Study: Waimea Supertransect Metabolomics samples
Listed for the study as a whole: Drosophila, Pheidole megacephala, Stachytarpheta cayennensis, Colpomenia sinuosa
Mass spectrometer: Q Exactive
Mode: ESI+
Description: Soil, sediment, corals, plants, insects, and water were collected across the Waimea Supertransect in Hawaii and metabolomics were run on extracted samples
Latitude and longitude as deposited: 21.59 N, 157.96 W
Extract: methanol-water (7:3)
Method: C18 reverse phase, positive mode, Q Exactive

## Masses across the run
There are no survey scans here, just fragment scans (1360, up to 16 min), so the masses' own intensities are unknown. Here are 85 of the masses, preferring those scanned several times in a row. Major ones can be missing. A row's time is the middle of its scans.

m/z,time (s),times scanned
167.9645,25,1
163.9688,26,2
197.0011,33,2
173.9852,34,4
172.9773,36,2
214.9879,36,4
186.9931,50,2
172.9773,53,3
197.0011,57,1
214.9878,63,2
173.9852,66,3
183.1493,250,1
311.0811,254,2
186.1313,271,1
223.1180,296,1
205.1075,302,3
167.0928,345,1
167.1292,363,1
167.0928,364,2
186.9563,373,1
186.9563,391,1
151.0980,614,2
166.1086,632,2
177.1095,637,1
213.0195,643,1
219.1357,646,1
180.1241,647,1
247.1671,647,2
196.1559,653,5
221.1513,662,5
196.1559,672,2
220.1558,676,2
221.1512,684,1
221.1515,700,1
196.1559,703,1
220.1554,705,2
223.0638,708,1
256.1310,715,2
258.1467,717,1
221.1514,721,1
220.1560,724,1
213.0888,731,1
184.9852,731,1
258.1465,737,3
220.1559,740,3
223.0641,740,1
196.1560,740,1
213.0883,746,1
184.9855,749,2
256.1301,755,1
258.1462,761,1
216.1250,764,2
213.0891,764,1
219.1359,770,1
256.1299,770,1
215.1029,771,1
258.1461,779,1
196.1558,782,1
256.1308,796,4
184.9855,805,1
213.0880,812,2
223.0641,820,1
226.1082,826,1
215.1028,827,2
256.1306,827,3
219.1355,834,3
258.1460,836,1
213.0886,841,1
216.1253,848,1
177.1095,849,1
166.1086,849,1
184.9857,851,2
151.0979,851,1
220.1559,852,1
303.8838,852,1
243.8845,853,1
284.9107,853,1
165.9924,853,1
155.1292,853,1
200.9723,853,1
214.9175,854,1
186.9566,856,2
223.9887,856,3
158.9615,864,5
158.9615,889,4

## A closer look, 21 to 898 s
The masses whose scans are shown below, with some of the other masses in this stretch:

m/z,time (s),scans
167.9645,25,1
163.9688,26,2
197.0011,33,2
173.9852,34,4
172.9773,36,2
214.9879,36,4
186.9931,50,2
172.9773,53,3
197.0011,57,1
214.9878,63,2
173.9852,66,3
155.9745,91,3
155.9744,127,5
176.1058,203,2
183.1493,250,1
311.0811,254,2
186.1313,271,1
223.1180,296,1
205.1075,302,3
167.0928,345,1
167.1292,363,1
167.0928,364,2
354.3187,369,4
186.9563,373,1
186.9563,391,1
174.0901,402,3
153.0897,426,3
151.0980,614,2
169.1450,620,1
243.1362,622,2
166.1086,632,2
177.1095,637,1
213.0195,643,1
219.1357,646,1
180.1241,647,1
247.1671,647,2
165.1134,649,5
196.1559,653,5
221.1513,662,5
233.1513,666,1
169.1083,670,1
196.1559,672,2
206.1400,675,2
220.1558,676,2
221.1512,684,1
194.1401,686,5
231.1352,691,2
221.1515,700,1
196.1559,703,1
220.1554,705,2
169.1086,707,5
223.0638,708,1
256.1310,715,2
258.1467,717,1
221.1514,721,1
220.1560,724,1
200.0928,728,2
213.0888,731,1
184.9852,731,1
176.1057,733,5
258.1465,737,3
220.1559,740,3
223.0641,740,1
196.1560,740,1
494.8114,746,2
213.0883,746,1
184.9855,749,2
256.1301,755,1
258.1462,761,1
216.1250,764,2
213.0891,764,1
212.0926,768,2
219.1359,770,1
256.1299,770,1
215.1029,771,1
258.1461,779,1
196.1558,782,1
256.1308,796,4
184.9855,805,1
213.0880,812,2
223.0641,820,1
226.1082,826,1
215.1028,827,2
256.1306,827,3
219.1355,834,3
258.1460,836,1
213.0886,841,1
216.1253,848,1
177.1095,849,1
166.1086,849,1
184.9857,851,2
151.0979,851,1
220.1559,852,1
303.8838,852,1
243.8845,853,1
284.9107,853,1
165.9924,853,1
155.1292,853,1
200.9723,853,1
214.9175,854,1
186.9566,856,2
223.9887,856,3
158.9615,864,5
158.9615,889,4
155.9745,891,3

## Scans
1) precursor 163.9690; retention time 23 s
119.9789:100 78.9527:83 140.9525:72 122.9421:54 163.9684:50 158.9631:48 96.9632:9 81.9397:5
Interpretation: Likely inorganic or metal-containing ion. (p = 0.80)

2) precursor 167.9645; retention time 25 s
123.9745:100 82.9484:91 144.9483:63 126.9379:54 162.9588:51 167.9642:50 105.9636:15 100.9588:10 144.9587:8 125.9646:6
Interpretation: Likely inorganic or metal-containing ion. (p = 0.80)

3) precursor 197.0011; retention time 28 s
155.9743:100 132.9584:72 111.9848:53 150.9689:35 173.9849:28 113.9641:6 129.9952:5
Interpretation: Likely inorganic or metal-containing ion. (p = 0.80)

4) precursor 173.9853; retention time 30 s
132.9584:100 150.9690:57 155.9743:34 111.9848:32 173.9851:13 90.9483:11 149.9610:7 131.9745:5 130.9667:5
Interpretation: Likely inorganic or metal-containing ion. (p = 0.80)

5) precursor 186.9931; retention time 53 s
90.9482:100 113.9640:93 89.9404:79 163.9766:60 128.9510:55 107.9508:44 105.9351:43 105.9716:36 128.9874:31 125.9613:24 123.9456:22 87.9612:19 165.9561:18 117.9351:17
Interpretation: Likely inorganic or metal-containing ion. (p = 0.80)

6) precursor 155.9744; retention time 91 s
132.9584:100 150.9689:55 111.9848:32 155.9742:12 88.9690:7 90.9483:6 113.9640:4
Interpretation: Likely inorganic or metal-containing ion. (p = 0.80)

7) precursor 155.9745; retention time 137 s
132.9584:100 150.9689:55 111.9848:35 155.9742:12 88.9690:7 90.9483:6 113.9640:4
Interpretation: Likely inorganic or metal-containing ion. (p = 0.80)

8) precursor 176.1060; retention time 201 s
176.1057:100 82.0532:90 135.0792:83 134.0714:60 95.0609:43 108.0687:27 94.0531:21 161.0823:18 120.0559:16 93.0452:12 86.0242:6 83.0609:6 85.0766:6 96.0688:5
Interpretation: No confident formula. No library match.

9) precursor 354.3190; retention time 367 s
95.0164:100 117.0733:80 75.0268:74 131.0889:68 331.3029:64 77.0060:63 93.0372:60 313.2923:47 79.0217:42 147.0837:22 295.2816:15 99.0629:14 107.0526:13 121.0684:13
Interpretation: No confident formula. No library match.

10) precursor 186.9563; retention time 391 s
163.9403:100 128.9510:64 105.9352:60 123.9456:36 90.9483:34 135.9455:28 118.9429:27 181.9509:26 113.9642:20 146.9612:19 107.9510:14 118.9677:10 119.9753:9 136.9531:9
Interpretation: Likely inorganic or metal-containing ion. (p = 0.80)

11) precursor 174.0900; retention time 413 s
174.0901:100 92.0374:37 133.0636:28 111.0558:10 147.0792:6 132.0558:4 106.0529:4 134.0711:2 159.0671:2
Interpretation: Precursor loses HCN to 147.0792. By mass alone: 132.0558 C7H6N3+. No confident formula. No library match.

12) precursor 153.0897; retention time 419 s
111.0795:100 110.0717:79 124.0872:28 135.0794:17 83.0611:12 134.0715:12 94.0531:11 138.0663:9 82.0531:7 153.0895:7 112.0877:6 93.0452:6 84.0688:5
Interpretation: Precursor loses H2O to 135.0794, C2H2O to 111.0795. By mass alone: 138.0663 C6H8N3O+, 93.0452 C5H5N2+, 83.0611 C4H7N2+. No confident formula. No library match.

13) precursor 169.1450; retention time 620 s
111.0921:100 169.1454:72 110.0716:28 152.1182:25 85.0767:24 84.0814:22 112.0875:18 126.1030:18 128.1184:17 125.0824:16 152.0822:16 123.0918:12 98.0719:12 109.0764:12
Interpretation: Composition C8H17N4+; not identified further. (p = 0.99).
Assigned peaks: 169.1454 C8H17N4+ (precursor) | 152.1182 C8H14N3+ (NH3 lost) | 128.1184 C6H14N3+ (C2H3N lost) | 126.1030 C6H12N3+ (C2H5N lost) | 125.0824 C5H9N4+ (C3H8 lost) | 123.0918 C7H11N2+ (CH6N2 lost) | 112.0875 C5H10N3+ (C3H7N lost) | 111.0921 C6H11N2+ (C2H6N2 lost) | 110.0716 C5H8N3+ (C3H9N lost) | 109.0764 C6H9N2+ (C2H8N2 lost) | 98.0719 C4H8N3+ (C4H9N lost) | 85.0767 C4H9N2+ (C4H8N2 lost) | 84.0814 C5H10N+ (C3H7N3 lost)

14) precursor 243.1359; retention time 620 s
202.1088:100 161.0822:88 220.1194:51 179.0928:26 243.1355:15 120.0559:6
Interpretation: Composition C12H15N6+; not identified further. This ion alone may not settle the call. (p = 0.98).
Assigned peaks: 243.1355 C12H15N6+ (precursor) | 202.1088 C10H12N5+ (C2H3N lost) | 161.0822 C8H9N4+ (C4H6N2 lost)

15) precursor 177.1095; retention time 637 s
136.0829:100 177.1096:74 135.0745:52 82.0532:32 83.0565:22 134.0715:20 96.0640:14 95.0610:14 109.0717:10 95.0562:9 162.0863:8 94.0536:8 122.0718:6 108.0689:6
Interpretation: No confident formula. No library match.

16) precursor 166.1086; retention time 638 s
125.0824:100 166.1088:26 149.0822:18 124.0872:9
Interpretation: Composition C7H12N5+; not identified further. (p = 1.00).
Assigned peaks: 166.1088 C7H12N5+ (precursor) | 149.0822 C7H9N4+ (NH3 lost) | 125.0824 C5H9N4+ (C2H3N lost)

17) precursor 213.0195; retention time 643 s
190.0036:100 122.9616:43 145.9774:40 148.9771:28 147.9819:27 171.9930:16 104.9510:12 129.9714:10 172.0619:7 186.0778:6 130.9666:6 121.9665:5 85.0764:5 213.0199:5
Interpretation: Likely iron adduct ion: FeC6H11N3O2+. (p = 0.89)

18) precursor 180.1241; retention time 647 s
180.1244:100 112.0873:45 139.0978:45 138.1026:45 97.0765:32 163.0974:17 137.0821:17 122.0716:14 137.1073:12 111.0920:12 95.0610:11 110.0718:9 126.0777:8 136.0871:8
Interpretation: Tentative composition C8H14N5+. (p = 0.57).
Assigned peaks: 180.1244 C8H14N5+ (precursor) | 163.0974 C8H11N4+ (NH3 lost) | 139.0978 C6H11N4+ (C2H3N lost) | 138.1026 C7H12N3+ (CH2N2 lost) | 137.0821 C6H9N4+ (C2H5N lost) | 112.0873 C5H10N3+ (C3H4N2 lost) | 111.0920 C6H11N2+ (C2H3N3 lost) | 110.0718 C5H8N3+ (C3H6N2 lost) | 97.0765 C5H9N2+ (C3H5N3 lost) | 95.0610 C5H7N2+ (C3H7N3 lost)

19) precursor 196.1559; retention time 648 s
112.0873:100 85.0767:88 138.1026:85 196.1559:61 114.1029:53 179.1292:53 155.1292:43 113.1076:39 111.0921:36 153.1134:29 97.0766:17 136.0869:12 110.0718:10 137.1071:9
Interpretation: Tentative composition C9H18N5+. (p = 0.73).
Assigned peaks: 196.1559 C9H18N5+ (precursor) | 179.1292 C9H15N4+ (NH3 lost) | 155.1292 C7H15N4+ (C2H3N lost) | 153.1134 C7H13N4+ (C2H5N lost) | 138.1026 C7H12N3+ (C2H6N2 lost) | 137.1071 C8H13N2+ (CH5N3 lost) | 114.1029 C5H12N3+ (C4H6N2 lost) | 113.1076 C6H13N2+ (C3H5N3 lost) | 112.0873 C5H10N3+ (C4H8N2 lost) | 111.0921 C6H11N2+ (C3H7N3 lost) | 110.0718 C5H8N3+ (C4H10N2 lost) | 97.0766 C5H9N2+ (C4H9N3 lost) | 85.0767 C4H9N2+

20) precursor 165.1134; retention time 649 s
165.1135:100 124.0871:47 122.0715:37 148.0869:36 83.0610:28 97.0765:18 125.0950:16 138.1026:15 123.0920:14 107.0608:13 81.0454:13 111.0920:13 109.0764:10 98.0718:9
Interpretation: Composition C8H13N4+; not identified further. (p = 1.00).
Assigned peaks: 165.1135 C8H13N4+ (precursor) | 148.0869 C8H10N3+ (NH3 lost) | 138.1026 C7H12N3+ (HCN lost) | 123.0920 C7H11N2+ (CH2N2 lost) | 111.0920 C6H11N2+ (C2H2N2 lost) | 109.0764 C6H9N2+ (C2H4N2 lost) | 107.0608 C6H7N2+ (C2H6N2 lost) | 98.0718 C4H8N3+ (C4H5N lost) | 97.0765 C5H9N2+ (C3H4N2 lost) | 83.0610 C4H7N2+ (C4H6N2 lost) | 81.0454 C4H5N2+ (C4H8N2 lost)

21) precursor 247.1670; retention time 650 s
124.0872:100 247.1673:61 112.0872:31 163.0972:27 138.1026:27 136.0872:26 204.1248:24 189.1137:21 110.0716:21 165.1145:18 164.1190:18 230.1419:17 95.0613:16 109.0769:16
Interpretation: Composition C12H19N6+; not identified further. This ion alone may not settle the call. (p = 0.93).
Assigned peaks: 247.1673 C12H19N6+ (precursor) | 230.1419 C12H16N5+ (NH3 lost) | 204.1248 C10H14N5+ (C2H5N lost) | 189.1137 C10H13N4+ (C2H6N2 lost) | 165.1145 C8H13N4+ (C4H6N2 lost) | 164.1190 C9H14N3+ (C3H5N3 lost) | 138.1026 C7H12N3+ | 112.0872 C5H10N3+ | 110.0716 C5H8N3+ | 109.0769 C6H9N2+ | 95.0613 C5H7N2+

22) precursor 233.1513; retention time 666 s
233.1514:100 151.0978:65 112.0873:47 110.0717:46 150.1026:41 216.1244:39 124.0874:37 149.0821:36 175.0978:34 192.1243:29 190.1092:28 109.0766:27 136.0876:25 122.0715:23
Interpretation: Composition C11H17N6+; not identified further. This ion alone may not settle the call. (p = 0.97).
Assigned peaks: 233.1514 C11H17N6+ (precursor) | 216.1244 C11H14N5+ (NH3 lost) | 192.1243 C9H14N5+ (C2H3N lost) | 190.1092 C9H12N5+ (C2H5N lost) | 175.0978 C9H11N4+ (C2H6N2 lost) | 151.0978 C7H11N4+ (C4H6N2 lost) | 150.1026 C8H12N3+ (C3H5N3 lost) | 149.0821 C7H9N4+ (C4H8N2 lost) | 112.0873 C5H10N3+ | 110.0717 C5H8N3+ | 109.0766 C6H9N2+

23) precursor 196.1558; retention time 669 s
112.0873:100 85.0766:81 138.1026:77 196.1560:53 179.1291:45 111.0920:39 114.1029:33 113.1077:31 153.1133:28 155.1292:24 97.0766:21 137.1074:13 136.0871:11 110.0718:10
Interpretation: Tentative composition C9H18N5+. (p = 0.73).
Assigned peaks: 196.1560 C9H18N5+ (precursor) | 179.1291 C9H15N4+ (NH3 lost) | 155.1292 C7H15N4+ (C2H3N lost) | 153.1133 C7H13N4+ (C2H5N lost) | 138.1026 C7H12N3+ (C2H6N2 lost) | 137.1074 C8H13N2+ (CH5N3 lost) | 114.1029 C5H12N3+ (C4H6N2 lost) | 113.1077 C6H13N2+ (C3H5N3 lost) | 112.0873 C5H10N3+ (C4H8N2 lost) | 111.0920 C6H11N2+ (C3H7N3 lost) | 110.0718 C5H8N3+ (C4H10N2 lost) | 97.0766 C5H9N2+ (C4H9N3 lost) | 85.0766 C4H9N2+

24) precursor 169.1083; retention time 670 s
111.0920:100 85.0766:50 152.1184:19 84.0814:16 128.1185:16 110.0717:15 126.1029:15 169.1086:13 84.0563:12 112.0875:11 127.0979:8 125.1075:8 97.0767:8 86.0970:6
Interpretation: Composition C7H13N4O+; not identified further. (p = 0.98).
Assigned peaks: 169.1086 C7H13N4O+ (precursor) | 127.0979 C5H11N4+ (C2H2O lost) | 126.1029 C6H12N3+ (HNCO lost) | 112.0875 C5H10N3+ (C2H3NO lost) | 111.0920 C6H11N2+ (CH2N2O lost) | 110.0717 C5H8N3+ (C2H5NO lost) | 97.0767 C5H9N2+ (C2H4N2O lost) | 86.0970 C5H12N+ (C2HN3O lost) | 85.0766 C4H9N2+ (C3H4N2O lost) | 84.0814 C5H10N+ (C2H3N3O lost) | 84.0563 C3H6N3+ (C4H7NO lost)

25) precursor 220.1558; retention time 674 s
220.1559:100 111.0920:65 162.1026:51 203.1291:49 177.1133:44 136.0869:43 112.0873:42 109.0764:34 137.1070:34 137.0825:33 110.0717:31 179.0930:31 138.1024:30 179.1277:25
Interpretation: Composition C11H18N5+; not identified further. This ion alone may not settle the call. (p = 0.97).
Assigned peaks: 220.1559 C11H18N5+ (precursor) | 203.1291 C11H15N4+ (NH3 lost) | 162.1026 C9H12N3+ (C2H6N2 lost) | 138.1024 C7H12N3+ (C4H6N2 lost) | 137.1070 C8H13N2+ (C3H5N3 lost) | 137.0825 C6H9N4+ (C5H9N lost) | 112.0873 C5H10N3+ | 111.0920 C6H11N2+ | 110.0717 C5H8N3+ | 109.0764 C6H9N2+

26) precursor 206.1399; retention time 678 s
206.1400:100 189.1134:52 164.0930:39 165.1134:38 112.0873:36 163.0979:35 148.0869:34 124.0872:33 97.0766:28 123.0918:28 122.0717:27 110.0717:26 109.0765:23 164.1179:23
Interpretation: Composition C10H16N5+; not identified further. (p = 0.97).
Assigned peaks: 206.1400 C10H16N5+ (precursor) | 189.1134 C10H13N4+ (NH3 lost) | 165.1134 C8H13N4+ (C2H3N lost) | 164.1179 C9H14N3+ (CH2N2 lost) | 164.0930 C7H10N5+ (C3H6 lost) | 163.0979 C8H11N4+ (C2H5N lost) | 148.0869 C8H10N3+ (C2H6N2 lost) | 123.0918 C7H11N2+ (C3H5N3 lost) | 112.0873 C5H10N3+ (C5H6N2 lost) | 110.0717 C5H8N3+ (C5H8N2 lost) | 109.0765 C6H9N2+ (C4H7N3 lost) | 97.0766 C5H9N2+

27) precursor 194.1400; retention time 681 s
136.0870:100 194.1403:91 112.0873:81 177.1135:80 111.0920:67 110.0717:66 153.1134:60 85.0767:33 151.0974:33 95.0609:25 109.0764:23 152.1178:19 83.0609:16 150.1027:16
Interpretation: Composition C9H16N5+; not identified further. (p = 1.00).
Assigned peaks: 194.1403 C9H16N5+ (precursor) | 153.1134 C7H13N4+ (C2H3N lost) | 152.1178 C8H14N3+ (CH2N2 lost) | 151.0974 C7H11N4+ (C2H5N lost) | 150.1027 C8H12N3+ (CH4N2 lost) | 112.0873 C5H10N3+ (C4H6N2 lost) | 111.0920 C6H11N2+ (C3H5N3 lost) | 110.0717 C5H8N3+ (C4H8N2 lost) | 109.0764 C6H9N2+ (C3H7N3 lost) | 95.0609 C5H7N2+ (C4H9N3 lost) | 85.0767 C4H9N2+ | 83.0609 C4H7N2+

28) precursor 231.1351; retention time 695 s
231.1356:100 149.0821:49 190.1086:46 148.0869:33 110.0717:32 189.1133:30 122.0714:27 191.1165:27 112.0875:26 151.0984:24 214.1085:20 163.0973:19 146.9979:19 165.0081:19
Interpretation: Composition C11H15N6+; not identified further. This ion alone may not settle the call. (p = 0.97).
Assigned peaks: 231.1356 C11H15N6+ (precursor) | 214.1085 C11H12N5+ (NH3 lost) | 191.1165 C9H13N5+• | 190.1086 C9H12N5+ (C2H3N lost) | 189.1133 C10H13N4+ (CH2N2 lost) | 163.0973 C8H11N4+ (C3H4N2 lost) | 151.0984 C7H11N4+ (C4H4N2 lost) | 149.0821 C7H9N4+ (C4H6N2 lost) | 148.0869 C8H10N3+ (C3H5N3 lost) | 112.0875 C5H10N3+ | 110.0717 C5H8N3+

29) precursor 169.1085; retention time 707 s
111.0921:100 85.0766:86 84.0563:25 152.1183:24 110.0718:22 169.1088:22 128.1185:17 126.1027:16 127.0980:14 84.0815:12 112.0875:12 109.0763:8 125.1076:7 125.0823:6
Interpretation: Composition C7H13N4O+; not identified further. (p = 0.98).
Assigned peaks: 169.1088 C7H13N4O+ (precursor) | 127.0980 C5H11N4+ (C2H2O lost) | 126.1027 C6H12N3+ (HNCO lost) | 125.0823 C5H9N4+ (C2H4O lost) | 112.0875 C5H10N3+ (C2H3NO lost) | 111.0921 C6H11N2+ (CH2N2O lost) | 110.0718 C5H8N3+ (C2H5NO lost) | 109.0763 C6H9N2+ (CH4N2O lost) | 85.0766 C4H9N2+ (C3H4N2O lost) | 84.0815 C5H10N+ (C2H3N3O lost) | 84.0563 C3H6N3+ (C4H7NO lost)

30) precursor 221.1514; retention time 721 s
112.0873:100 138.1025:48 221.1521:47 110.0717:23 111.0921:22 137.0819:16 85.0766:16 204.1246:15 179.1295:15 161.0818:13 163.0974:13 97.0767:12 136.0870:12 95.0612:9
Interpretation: Likely formula C10H16N6 ([M+H]+, ion C10H17N6+). (p = 0.83).
Assigned peaks: 221.1521 C10H17N6+ (precursor) | 204.1246 C10H14N5+ (NH3 lost) | 179.1295 C9H15N4+ (CH2N2 lost) | 163.0974 C8H11N4+ (C2H6N2 lost) | 161.0818 C8H9N4+ (C2H8N2 lost) | 138.1025 C7H12N3+ (C3H5N3 lost) | 137.0819 C6H9N4+ (C4H8N2 lost) | 112.0873 C5H10N3+ | 111.0921 C6H11N2+ | 110.0717 C5H8N3+ | 97.0767 C5H9N2+ | 95.0612 C5H7N2+ | 85.0766 C4H9N2+

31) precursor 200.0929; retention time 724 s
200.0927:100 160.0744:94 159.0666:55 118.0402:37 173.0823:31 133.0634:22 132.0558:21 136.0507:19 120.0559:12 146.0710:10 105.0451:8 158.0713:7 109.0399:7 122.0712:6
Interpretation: Composition C10H10N5+; not identified further. (p = 0.93).
Assigned peaks: 200.0927 C10H10N5+ (precursor) | 173.0823 C9H9N4+ (HCN lost) | 160.0744 C8H8N4+• | 159.0666 C8H7N4+ (C2H3N lost) | 158.0713 C9H8N3+ (CH2N2 lost) | 146.0710 C8H8N3+ (C2H2N2 lost) | 133.0634 C7H7N3+• | 132.0558 C7H6N3+ (C3H4N2 lost) | 118.0402 C6H4N3+ (C4H6N2 lost) | 105.0451 C6H5N2+ (C4H5N3 lost)

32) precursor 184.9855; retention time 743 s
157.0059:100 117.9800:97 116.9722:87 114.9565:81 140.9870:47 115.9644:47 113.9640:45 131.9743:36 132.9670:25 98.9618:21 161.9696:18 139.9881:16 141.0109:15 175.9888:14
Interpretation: Likely inorganic or metal-containing ion. (p = 0.80)

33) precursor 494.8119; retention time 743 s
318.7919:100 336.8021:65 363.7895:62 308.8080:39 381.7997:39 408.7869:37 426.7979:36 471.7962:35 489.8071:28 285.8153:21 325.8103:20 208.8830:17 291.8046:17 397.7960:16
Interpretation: Likely inorganic or metal-containing ion. (p = 0.80)

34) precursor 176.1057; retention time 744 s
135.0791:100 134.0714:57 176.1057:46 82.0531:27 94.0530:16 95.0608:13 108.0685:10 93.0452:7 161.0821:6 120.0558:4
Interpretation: No confident formula. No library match.

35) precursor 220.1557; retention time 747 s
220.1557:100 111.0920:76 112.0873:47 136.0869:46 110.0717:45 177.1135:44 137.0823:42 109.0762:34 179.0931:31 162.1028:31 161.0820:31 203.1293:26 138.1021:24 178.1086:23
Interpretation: Composition C11H18N5+; not identified further. This ion alone may not settle the call. (p = 0.97).
Assigned peaks: 220.1557 C11H18N5+ (precursor) | 203.1293 C11H15N4+ (NH3 lost) | 178.1086 C8H12N5+ (C3H6 lost) | 162.1028 C9H12N3+ (C2H6N2 lost) | 161.0820 C8H9N4+ (C3H9N lost) | 138.1021 C7H12N3+ (C4H6N2 lost) | 137.0823 C6H9N4+ (C5H9N lost) | 112.0873 C5H10N3+ | 111.0920 C6H11N2+ | 110.0717 C5H8N3+ | 109.0762 C6H9N2+

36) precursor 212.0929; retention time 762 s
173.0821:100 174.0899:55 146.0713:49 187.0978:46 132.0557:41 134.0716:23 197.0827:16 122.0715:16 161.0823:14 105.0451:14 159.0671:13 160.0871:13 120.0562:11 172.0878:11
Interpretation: Ion C11H10N5+; neutral C11H9N5, RDBE 10; structure open.
Assigned peaks: 173.0821 C9H9N4+ (C2HN lost) | 172.0878 C10H10N3+ (CN2 lost) | 159.0671 C8H7N4+ (C3H3N lost) | 146.0713 C8H8N3+ (C3H2N2 lost) | 132.0557 C7H6N3+ (C4H4N2 lost) | 105.0451 C6H5N2+

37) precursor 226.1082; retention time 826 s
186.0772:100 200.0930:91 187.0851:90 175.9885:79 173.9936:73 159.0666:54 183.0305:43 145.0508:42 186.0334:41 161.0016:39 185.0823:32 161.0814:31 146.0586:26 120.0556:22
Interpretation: Candidate ion formulas, none certain: C11H16NO4+, score 0.24. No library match.

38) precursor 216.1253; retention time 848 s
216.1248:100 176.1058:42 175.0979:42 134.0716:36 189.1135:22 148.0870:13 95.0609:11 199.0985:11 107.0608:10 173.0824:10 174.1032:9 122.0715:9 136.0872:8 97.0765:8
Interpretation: Composition C11H14N5+; not identified further. (p = 1.00).
Assigned peaks: 216.1248 C11H14N5+ (precursor) | 199.0985 C11H11N4+ (NH3 lost) | 189.1135 C10H13N4+ (HCN lost) | 176.1058 C9H12N4+• | 175.0979 C9H11N4+ (C2H3N lost) | 174.1032 C10H12N3+ (CH2N2 lost) | 173.0824 C9H9N4+ (C2H5N lost) | 148.0870 C8H10N3+ (C3H4N2 lost) | 107.0608 C6H7N2+ | 97.0765 C5H9N2+ | 95.0609 C5H7N2+

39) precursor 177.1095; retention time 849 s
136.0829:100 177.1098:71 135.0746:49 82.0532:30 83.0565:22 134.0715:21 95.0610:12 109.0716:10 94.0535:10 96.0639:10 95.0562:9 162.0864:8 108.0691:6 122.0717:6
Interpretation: No confident formula. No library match.

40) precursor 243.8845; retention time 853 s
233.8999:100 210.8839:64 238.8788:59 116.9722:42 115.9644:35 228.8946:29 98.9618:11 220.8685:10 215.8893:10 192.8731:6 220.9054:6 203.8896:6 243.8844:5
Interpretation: Likely inorganic or metal-containing ion. (p = 0.80)

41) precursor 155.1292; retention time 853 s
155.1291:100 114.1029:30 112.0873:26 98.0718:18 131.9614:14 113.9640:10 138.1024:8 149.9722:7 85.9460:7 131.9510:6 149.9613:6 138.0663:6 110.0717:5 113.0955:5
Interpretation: Composition C7H15N4+; not identified further. (p = 1.00).
Assigned peaks: 155.1291 C7H15N4+ (precursor) | 138.1024 C7H12N3+ (NH3 lost) | 114.1029 C5H12N3+ (C2H3N lost) | 112.0873 C5H10N3+ (C2H5N lost) | 110.0717 C5H8N3+ (C2H7N lost) | 98.0718 C4H8N3+ (C3H7N lost)

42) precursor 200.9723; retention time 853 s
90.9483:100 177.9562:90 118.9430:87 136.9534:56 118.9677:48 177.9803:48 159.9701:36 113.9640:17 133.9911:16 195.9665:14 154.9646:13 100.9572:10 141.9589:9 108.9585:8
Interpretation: Likely inorganic or metal-containing ion. (p = 0.80)

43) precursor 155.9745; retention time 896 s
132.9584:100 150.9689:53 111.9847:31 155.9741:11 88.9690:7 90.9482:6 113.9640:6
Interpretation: Likely inorganic or metal-containing ion. (p = 0.80)

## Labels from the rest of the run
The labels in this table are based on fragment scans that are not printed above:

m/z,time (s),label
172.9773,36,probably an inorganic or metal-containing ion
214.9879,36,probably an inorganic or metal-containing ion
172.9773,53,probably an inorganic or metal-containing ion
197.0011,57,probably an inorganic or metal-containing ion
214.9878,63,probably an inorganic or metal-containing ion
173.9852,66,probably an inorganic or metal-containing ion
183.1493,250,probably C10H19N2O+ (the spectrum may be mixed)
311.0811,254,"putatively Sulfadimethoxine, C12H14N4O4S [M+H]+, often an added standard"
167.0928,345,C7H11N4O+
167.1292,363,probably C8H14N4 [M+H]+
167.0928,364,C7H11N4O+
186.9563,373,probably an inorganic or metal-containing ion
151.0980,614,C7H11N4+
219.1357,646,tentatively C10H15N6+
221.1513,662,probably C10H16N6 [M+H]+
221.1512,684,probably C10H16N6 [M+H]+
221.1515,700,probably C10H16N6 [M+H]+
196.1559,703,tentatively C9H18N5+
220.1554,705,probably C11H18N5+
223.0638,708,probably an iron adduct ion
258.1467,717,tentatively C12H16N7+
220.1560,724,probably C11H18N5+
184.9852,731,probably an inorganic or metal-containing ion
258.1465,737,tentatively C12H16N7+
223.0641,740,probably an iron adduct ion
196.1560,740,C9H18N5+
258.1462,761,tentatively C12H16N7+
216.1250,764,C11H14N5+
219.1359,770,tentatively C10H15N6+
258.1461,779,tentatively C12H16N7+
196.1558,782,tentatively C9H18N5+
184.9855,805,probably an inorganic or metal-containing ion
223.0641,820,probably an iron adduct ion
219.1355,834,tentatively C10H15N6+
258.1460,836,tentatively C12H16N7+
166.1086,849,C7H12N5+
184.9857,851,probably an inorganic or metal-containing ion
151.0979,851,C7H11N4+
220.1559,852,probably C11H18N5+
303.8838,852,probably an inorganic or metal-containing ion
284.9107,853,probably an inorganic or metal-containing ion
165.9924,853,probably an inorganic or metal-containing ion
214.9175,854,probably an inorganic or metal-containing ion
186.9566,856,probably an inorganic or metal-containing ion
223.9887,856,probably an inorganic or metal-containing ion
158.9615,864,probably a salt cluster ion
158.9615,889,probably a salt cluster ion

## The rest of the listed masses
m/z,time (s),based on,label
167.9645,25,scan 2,probably an inorganic or metal-containing ion
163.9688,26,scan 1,probably an inorganic or metal-containing ion
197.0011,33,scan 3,probably an inorganic or metal-containing ion
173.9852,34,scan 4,probably an inorganic or metal-containing ion
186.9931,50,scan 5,probably an inorganic or metal-containing ion
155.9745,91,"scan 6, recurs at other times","probably an inorganic or metal-containing ion (perhaps background, or a peak's tail)"
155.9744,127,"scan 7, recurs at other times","probably an inorganic or metal-containing ion (perhaps background, or a peak's tail)"
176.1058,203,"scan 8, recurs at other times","no label (perhaps background, or a peak's tail)"
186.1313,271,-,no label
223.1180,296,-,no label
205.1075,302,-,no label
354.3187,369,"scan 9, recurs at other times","no label (perhaps background, or a peak's tail)"
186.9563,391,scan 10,probably an inorganic or metal-containing ion
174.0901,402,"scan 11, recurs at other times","no label (perhaps background, or a peak's tail)"
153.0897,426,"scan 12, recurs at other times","no label (perhaps background, or a peak's tail)"
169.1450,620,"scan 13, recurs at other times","C8H17N4+ (perhaps background, or a peak's tail)"
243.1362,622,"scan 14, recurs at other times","probably C12H15N6+ (perhaps background, or a peak's tail)"
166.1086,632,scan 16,C7H12N5+
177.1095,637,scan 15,no label
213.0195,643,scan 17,probably an iron adduct ion
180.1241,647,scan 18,tentatively C8H14N5+
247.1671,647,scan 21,probably C12H19N6+
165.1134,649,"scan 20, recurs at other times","C8H13N4+ (perhaps background, or a peak's tail)"
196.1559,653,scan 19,tentatively C9H18N5+
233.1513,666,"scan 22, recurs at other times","probably C11H17N6+ (perhaps background, or a peak's tail)"
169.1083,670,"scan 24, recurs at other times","C7H13N4O+ (perhaps background, or a peak's tail)"
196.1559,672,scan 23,tentatively C9H18N5+
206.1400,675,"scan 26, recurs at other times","C10H16N5+ (perhaps background, or a peak's tail)"
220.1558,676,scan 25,probably C11H18N5+
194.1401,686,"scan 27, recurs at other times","C9H16N5+ (perhaps background, or a peak's tail)"
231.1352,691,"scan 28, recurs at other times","probably C11H15N6+ (perhaps background, or a peak's tail)"
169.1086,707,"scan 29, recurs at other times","C7H13N4O+ (perhaps background, or a peak's tail)"
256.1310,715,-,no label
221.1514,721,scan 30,probably C10H16N6 [M+H]+
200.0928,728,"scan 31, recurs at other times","C10H10N5+ (perhaps background, or a peak's tail)"
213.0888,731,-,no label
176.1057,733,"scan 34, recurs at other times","no label (perhaps background, or a peak's tail)"
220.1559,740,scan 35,probably C11H18N5+
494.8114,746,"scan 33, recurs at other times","probably an inorganic or metal-containing ion (perhaps background, or a peak's tail)"
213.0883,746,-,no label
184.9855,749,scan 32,probably an inorganic or metal-containing ion
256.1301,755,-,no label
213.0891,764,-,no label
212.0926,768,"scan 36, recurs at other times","C11H10N5+ (perhaps background, or a peak's tail)"
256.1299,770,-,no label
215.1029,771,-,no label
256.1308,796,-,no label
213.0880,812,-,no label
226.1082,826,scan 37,no label
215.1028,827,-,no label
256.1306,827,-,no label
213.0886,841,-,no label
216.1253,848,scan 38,C11H14N5+
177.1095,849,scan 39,no label
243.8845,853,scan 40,probably an inorganic or metal-containing ion
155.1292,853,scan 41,C7H15N4+
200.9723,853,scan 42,probably an inorganic or metal-containing ion
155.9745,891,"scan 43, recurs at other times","probably an inorganic or metal-containing ion (perhaps background, or a peak's tail)"